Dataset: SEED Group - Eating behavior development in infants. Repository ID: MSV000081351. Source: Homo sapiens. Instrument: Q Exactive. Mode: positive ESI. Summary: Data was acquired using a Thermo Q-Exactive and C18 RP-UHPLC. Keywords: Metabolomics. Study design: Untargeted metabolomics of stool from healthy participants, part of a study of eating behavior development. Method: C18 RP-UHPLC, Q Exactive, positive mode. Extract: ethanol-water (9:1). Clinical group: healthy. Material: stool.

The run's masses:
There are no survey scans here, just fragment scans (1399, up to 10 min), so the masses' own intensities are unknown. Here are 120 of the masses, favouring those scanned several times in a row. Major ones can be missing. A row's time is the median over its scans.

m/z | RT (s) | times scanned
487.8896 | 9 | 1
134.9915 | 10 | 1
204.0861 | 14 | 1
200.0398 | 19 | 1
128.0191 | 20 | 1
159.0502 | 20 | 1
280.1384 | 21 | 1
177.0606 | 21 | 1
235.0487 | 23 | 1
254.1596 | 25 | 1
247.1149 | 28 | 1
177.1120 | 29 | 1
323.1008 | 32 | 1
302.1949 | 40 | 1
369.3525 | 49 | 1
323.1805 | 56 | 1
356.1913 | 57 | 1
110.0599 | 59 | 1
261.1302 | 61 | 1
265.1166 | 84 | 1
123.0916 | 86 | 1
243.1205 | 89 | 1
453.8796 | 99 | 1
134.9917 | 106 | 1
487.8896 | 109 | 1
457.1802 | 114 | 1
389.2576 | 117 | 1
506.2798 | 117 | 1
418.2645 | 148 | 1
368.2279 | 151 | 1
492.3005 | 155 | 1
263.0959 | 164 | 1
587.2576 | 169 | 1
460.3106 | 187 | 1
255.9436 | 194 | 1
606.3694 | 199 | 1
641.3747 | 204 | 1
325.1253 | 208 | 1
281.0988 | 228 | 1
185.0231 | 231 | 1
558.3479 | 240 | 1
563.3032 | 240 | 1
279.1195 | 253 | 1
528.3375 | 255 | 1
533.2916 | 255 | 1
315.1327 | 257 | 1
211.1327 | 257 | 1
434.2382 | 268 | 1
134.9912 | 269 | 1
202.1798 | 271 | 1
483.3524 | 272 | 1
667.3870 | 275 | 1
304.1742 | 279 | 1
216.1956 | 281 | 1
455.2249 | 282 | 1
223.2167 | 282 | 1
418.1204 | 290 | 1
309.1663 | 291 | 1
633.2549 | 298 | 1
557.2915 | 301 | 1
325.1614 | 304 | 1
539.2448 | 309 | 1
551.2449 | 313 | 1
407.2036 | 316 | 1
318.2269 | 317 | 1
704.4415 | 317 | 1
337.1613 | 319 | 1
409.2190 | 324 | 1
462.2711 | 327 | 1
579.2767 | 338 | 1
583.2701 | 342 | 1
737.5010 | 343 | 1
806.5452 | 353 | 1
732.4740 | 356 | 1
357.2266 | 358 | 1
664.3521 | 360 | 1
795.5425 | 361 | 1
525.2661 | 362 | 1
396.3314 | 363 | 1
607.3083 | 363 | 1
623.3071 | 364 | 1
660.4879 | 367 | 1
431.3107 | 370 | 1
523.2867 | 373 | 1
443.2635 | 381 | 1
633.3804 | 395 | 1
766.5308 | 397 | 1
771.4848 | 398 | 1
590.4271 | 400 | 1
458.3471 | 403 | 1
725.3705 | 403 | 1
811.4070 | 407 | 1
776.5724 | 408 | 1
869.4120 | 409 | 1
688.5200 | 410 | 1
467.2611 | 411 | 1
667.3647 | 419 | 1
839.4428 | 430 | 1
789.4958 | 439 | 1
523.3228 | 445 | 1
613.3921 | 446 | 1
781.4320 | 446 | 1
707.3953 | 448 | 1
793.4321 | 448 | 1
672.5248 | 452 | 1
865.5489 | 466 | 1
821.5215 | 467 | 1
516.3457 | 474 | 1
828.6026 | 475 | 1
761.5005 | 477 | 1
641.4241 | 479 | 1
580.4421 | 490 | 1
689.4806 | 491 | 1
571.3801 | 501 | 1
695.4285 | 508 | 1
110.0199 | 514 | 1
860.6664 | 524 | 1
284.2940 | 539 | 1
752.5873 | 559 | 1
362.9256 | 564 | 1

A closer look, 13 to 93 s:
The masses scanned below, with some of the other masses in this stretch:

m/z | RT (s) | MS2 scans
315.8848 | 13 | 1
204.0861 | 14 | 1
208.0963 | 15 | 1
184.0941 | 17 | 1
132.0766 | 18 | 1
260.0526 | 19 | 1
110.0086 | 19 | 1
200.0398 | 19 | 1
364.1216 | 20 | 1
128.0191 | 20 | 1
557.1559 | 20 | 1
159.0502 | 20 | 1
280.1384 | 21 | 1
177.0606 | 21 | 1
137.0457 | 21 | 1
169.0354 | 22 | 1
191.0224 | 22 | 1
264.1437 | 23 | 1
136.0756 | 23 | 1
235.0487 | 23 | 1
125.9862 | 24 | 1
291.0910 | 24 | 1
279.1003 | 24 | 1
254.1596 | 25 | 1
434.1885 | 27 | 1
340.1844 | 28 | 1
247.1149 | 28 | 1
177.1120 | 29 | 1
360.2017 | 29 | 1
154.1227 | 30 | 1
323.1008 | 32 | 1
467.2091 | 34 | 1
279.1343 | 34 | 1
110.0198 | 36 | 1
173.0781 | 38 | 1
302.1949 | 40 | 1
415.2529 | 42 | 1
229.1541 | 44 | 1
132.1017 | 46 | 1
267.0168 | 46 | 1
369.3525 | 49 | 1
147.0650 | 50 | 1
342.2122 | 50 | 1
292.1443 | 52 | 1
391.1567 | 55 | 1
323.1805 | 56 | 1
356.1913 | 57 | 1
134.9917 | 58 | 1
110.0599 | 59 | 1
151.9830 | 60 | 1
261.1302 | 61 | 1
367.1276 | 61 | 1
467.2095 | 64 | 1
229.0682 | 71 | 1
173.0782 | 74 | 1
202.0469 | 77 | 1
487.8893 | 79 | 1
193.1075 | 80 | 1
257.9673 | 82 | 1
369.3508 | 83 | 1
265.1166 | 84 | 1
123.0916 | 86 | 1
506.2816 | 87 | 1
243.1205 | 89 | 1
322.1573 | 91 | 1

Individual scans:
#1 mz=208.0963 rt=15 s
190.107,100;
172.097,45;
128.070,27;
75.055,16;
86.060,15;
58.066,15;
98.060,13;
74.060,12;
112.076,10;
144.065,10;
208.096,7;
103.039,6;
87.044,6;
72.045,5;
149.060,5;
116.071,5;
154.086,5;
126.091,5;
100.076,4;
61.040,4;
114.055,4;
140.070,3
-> Ion formula C11H14NO3+; adduct and structure open. A better scan would help confirm this.

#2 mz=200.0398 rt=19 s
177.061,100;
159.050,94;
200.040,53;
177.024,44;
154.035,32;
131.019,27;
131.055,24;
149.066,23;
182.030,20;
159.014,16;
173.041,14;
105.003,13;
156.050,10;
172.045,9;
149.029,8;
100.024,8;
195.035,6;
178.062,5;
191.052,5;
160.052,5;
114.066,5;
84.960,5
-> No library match. No confident formula. Mass differences fit H2O to 182.030, CH2O2 to 154.035.

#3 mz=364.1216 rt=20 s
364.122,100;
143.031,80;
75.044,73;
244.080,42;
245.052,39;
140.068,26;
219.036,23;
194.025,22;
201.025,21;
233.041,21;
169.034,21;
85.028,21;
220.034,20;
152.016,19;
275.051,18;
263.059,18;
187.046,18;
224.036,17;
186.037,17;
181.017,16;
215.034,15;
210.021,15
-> Likely formula C12H23NO10 ([M+Na]+, ion C12H23NNaO10+). A better scan would help confirm this.
Peak formulas, by exact mass: 75.044: C3H7O2+; 85.028: C4H5O2+; 140.068: C5H11NNaO2+; 143.031: C4H8NaO4+; 169.034: C4H9O7+; 186.037: C5H9NNaO5+; 187.046: C7H9NO5+•; 210.021: C3H9NNaO8+; 245.052: C9H11NO7+•; 364.122: C12H23NNaO10+ (precursor)

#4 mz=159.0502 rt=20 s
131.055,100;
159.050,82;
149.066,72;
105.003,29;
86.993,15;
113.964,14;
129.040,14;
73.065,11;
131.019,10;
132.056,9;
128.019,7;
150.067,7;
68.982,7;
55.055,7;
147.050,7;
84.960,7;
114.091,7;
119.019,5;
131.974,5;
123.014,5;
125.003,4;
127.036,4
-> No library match. No confident formula. Mass differences fit CO to 131.055, C2H4 to 131.019, CH2O to 129.040.

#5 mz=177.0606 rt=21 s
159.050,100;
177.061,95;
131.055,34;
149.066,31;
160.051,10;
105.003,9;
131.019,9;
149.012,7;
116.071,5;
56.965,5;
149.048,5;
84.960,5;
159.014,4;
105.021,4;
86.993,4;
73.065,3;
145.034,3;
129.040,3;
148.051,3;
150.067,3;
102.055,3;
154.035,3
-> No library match. No confident formula. Mass differences fit H2O to 159.050, CO to 149.066, CH2O2 to 131.055.

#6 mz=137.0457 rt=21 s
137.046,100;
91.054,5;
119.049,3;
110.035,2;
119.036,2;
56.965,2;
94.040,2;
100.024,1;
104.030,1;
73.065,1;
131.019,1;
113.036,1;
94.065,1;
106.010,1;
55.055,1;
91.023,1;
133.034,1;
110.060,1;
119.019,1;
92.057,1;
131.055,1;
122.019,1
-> Likely formula C5H4N4O ([M+H]+, ion C5H5N4O+).

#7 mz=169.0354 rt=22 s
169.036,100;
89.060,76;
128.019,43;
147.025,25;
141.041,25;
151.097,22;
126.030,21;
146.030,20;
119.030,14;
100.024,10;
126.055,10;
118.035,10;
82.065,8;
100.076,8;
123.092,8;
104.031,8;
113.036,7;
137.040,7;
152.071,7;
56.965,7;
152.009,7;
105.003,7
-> Ion formula C5H5N4O3+; adduct and structure open. A better scan would help confirm this.

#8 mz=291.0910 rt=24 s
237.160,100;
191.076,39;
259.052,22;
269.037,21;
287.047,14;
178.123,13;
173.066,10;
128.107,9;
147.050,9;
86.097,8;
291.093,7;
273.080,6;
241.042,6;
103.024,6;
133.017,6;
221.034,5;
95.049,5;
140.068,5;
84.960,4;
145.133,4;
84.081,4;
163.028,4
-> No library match. No confident formula. Fragments with one fitting formula: 86.097 C5H12N+.

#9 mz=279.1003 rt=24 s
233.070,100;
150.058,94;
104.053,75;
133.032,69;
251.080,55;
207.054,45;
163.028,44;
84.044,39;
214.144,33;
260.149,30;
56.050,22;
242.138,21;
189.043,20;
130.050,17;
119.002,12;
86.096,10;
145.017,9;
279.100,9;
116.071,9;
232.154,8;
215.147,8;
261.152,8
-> Ion formula C10H19N2O5S+; adduct and structure open.

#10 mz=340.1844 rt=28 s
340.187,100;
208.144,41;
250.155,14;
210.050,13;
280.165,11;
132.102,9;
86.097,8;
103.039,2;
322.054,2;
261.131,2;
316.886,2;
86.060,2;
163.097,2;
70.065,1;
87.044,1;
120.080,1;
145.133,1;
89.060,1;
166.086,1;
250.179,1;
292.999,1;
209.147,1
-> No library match. No confident formula. Fragments with one fitting formula: 132.102 C6H14NO2+, 103.039 C4H7O3+, 86.097 C5H12N+. Possible markers: 86.097 (leucine or isoleucine immonium).

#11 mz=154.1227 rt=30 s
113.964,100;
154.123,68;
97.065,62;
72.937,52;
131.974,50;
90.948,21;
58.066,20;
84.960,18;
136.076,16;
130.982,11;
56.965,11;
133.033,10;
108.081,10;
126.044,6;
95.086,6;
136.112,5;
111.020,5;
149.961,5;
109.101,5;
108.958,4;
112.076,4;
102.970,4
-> Tentative composition C9H16NO+. Possibly formed in the source. Some main peaks are unassigned, so the spectrum may be mixed.

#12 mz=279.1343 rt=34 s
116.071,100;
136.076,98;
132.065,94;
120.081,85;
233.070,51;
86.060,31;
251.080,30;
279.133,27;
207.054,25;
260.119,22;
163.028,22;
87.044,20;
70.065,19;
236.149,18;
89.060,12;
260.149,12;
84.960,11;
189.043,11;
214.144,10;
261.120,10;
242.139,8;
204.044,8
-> Likely tyrosyl-proline, NC(Cc1ccc(O)cc1)C(=O)N1CCCC1C(=O)O or a close isomer (C14H18N2O4, [M+H]+). Likely class: Carboxylic acids and derivatives.
Candidates for C14H18N2O4 [M+H]+, with the chance of each: tyrosyl-proline, NC(Cc1ccc(O)cc1)C(=O)N1CCCC1C(=O)O: 32%; NC(Cc1ccccc1)C(=O)N1CC(O)CC1C(=O)O: 10%; something else: 58%
Peak formulas, by exact mass: 70.065: C4H8N+; 86.060: C4H8NO+; 87.044: C4H7O2+; 116.071: C5H10NO2+; 120.081: C8H10N+; 132.065: C5H10NO3+; 136.076: C8H10NO+; 279.133: C14H19N2O4+ (precursor)

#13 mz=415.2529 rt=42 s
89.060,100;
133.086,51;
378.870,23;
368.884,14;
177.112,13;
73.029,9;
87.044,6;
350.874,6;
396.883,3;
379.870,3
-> Likely Nonaethylene glycol, OCCOCCOCCOCCOCCOCCOCCOCCOCCO or a close isomer (C18H38O10, [M+H]+). Likely class: Organooxygen compounds.
Candidates for C18H38O10 [M+H]+, with the chance of each: Nonaethylene glycol, OCCOCCOCCOCCOCCOCCOCCOCCOCCO: 42%; something else: 58%
Peak formulas, by exact mass: 73.029: C3H5O2+; 87.044: C4H7O2+; 89.060: C4H9O2+; 177.112: C8H17O4+

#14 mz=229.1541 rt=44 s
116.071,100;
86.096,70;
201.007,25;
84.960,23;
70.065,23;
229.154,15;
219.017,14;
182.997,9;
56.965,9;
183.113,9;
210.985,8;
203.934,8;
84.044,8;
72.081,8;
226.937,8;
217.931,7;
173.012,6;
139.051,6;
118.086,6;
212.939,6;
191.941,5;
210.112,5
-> [M+H]+ of C11H20N2O3; a weak lead is H-Ile-Pro-OH, CCC(C)C(N)C(=O)N1CCCC1C(=O)O or something close to it. Likely class: Carboxylic acids and derivatives.
Candidates for C11H20N2O3 [M+H]+, with the chance of each: H-Ile-Pro-OH, CCC(C)C(N)C(=O)N1CCCC1C(=O)O: 32%; Leucylproline, CC(C)CC(N)C(=O)N1CCCC1C(=O)O: 16%; something else: 52%
Peak formulas, by exact mass: 70.065: C4H8N+; 72.081: C4H10N+; 84.044: C4H6NO+; 86.096: C5H12N+; 116.071: C5H10NO2+; 118.086: C5H12NO2+; 183.113: C9H15N2O2+ loss of C2H6O; 229.154: C11H21N2O3+ (precursor)

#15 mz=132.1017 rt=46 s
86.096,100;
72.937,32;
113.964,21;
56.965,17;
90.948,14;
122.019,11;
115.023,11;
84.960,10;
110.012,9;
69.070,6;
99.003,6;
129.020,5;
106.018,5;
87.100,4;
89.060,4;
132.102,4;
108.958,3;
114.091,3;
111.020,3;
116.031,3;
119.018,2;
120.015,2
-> Likely formula C6H13NO2 ([M+H]+, ion C6H14NO2+). Some main peaks are unassigned, so the spectrum may be mixed.

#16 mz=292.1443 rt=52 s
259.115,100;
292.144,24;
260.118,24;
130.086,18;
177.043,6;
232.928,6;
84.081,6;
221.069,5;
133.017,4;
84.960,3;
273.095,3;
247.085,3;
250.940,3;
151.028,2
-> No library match. No confident formula. Fragments with one fitting formula: 84.081 C5H10N+.

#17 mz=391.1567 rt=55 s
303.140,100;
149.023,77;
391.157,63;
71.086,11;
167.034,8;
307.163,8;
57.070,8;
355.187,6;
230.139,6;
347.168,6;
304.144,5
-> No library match. No confident formula. Fragments with one fitting formula: 71.086 C5H11+, 57.070 C4H9+.

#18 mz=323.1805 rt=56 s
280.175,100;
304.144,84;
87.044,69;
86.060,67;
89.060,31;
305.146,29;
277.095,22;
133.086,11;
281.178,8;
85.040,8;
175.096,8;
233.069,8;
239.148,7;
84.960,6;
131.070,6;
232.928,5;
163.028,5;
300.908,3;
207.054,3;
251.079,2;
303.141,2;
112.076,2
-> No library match. No confident formula. Mass differences fit HNCO to 280.175. Fragments with one fitting formula: 131.070 C6H11O3+, 89.060 C4H9O2+, 87.044 C4H7O2+, 86.060 C4H8NO+, 85.040 C3H5N2O+. Possible markers: 89.060 (polyethylene glycol unit).

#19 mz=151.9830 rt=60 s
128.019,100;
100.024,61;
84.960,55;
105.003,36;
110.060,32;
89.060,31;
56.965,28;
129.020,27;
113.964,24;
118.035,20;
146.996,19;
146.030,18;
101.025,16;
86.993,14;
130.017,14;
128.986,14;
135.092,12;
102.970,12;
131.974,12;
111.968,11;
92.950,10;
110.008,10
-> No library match. No confident formula.

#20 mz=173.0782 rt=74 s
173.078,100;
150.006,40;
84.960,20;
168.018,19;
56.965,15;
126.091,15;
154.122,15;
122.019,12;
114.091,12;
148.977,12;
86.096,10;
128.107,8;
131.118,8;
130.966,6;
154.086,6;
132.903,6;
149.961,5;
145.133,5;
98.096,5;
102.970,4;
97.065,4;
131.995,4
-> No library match. No confident formula.

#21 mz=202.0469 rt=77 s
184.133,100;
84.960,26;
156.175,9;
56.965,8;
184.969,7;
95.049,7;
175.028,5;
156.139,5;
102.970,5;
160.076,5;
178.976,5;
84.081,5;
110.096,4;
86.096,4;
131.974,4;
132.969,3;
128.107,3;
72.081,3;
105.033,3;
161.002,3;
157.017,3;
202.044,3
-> Tentative composition C9H9NNaO3+. Some main peaks are unassigned, so the spectrum may be mixed.

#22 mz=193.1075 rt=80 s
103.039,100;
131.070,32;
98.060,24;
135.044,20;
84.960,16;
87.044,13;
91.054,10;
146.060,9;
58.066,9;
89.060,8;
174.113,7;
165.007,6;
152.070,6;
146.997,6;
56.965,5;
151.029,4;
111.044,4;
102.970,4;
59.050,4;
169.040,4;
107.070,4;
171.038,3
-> Tentative composition C8H17O5+. This spectrum alone may not be enough to confirm it.
Peak formulas, by exact mass: 87.044: C4H7O2+; 89.060: C4H9O2+; 91.054: C7H7+; 103.039: C4H7O3+ loss of C4H10O2; 131.070: C6H11O3+ loss of C2H6O2

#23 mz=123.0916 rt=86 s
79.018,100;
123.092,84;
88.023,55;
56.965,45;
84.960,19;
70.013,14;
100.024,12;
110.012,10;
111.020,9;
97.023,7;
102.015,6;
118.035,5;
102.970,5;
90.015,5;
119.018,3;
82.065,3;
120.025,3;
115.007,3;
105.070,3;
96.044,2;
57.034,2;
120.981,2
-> Tentative composition C7H11N2+. This spectrum alone may not be enough to confirm it. Some main peaks are unassigned, so the spectrum may be mixed.

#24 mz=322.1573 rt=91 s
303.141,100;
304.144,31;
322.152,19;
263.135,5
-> Tentative composition C19H20N3O2+.

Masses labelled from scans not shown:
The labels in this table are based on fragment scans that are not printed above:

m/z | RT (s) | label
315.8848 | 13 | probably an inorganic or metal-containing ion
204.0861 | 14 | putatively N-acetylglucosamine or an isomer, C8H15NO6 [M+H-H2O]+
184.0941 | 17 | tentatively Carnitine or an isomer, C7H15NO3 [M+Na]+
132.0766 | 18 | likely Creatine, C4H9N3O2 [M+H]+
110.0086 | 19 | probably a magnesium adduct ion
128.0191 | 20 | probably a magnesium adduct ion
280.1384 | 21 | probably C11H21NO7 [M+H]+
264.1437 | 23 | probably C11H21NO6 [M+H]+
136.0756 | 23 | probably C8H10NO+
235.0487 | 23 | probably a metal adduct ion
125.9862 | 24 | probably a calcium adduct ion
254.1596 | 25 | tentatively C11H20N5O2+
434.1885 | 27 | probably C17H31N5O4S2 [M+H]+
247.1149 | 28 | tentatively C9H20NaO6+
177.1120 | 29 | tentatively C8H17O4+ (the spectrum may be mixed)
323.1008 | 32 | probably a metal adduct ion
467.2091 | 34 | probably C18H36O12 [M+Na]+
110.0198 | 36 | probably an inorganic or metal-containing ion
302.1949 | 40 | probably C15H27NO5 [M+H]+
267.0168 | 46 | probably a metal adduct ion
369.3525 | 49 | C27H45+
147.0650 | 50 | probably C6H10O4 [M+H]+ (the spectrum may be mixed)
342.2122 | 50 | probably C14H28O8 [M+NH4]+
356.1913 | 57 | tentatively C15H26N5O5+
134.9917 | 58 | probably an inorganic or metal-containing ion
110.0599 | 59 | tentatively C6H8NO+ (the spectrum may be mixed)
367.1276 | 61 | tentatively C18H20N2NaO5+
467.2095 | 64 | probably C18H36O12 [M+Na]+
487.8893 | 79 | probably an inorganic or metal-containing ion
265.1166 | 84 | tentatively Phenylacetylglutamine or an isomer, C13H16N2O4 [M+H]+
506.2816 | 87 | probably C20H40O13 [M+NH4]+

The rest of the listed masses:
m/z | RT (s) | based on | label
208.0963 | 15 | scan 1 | probably C11H14NO3+
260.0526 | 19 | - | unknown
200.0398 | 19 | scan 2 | unknown
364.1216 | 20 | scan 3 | probably C12H23NO10 [M+Na]+
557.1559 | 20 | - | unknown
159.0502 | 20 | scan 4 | unknown
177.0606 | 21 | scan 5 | unknown
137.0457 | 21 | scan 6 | probably C5H4N4O [M+H]+
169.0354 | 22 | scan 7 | probably C5H5N4O3+
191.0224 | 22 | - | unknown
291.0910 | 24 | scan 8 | unknown
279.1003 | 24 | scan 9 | probably C10H19N2O5S+
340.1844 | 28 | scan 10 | unknown
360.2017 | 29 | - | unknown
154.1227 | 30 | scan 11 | tentatively C9H16NO+ (the spectrum may be mixed)
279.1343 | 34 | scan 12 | likely tyrosyl-proline or an isomer, C14H18N2O4 [M+H]+
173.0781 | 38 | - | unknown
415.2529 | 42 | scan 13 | likely Nonaethylene glycol or an isomer, C18H38O10 [M+H]+, usually a lab contaminant
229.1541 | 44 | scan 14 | tentatively H-Ile-Pro-OH or an isomer, C11H20N2O3 [M+H]+
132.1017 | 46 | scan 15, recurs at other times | probably C6H13NO2 [M+H]+ (the spectrum may be mixed) (perhaps background, or a peak's tail)
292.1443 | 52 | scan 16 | unknown
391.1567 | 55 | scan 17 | unknown
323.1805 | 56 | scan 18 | unknown
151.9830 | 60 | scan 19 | unknown
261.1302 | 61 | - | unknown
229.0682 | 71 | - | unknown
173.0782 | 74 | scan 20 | unknown
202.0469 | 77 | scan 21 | tentatively C9H9NNaO3+ (the spectrum may be mixed)
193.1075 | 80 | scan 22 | tentatively C8H17O5+
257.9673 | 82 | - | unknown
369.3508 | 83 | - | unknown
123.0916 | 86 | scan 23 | tentatively C7H11N2+ (the spectrum may be mixed)
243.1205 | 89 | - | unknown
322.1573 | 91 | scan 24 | tentatively C19H20N3O2+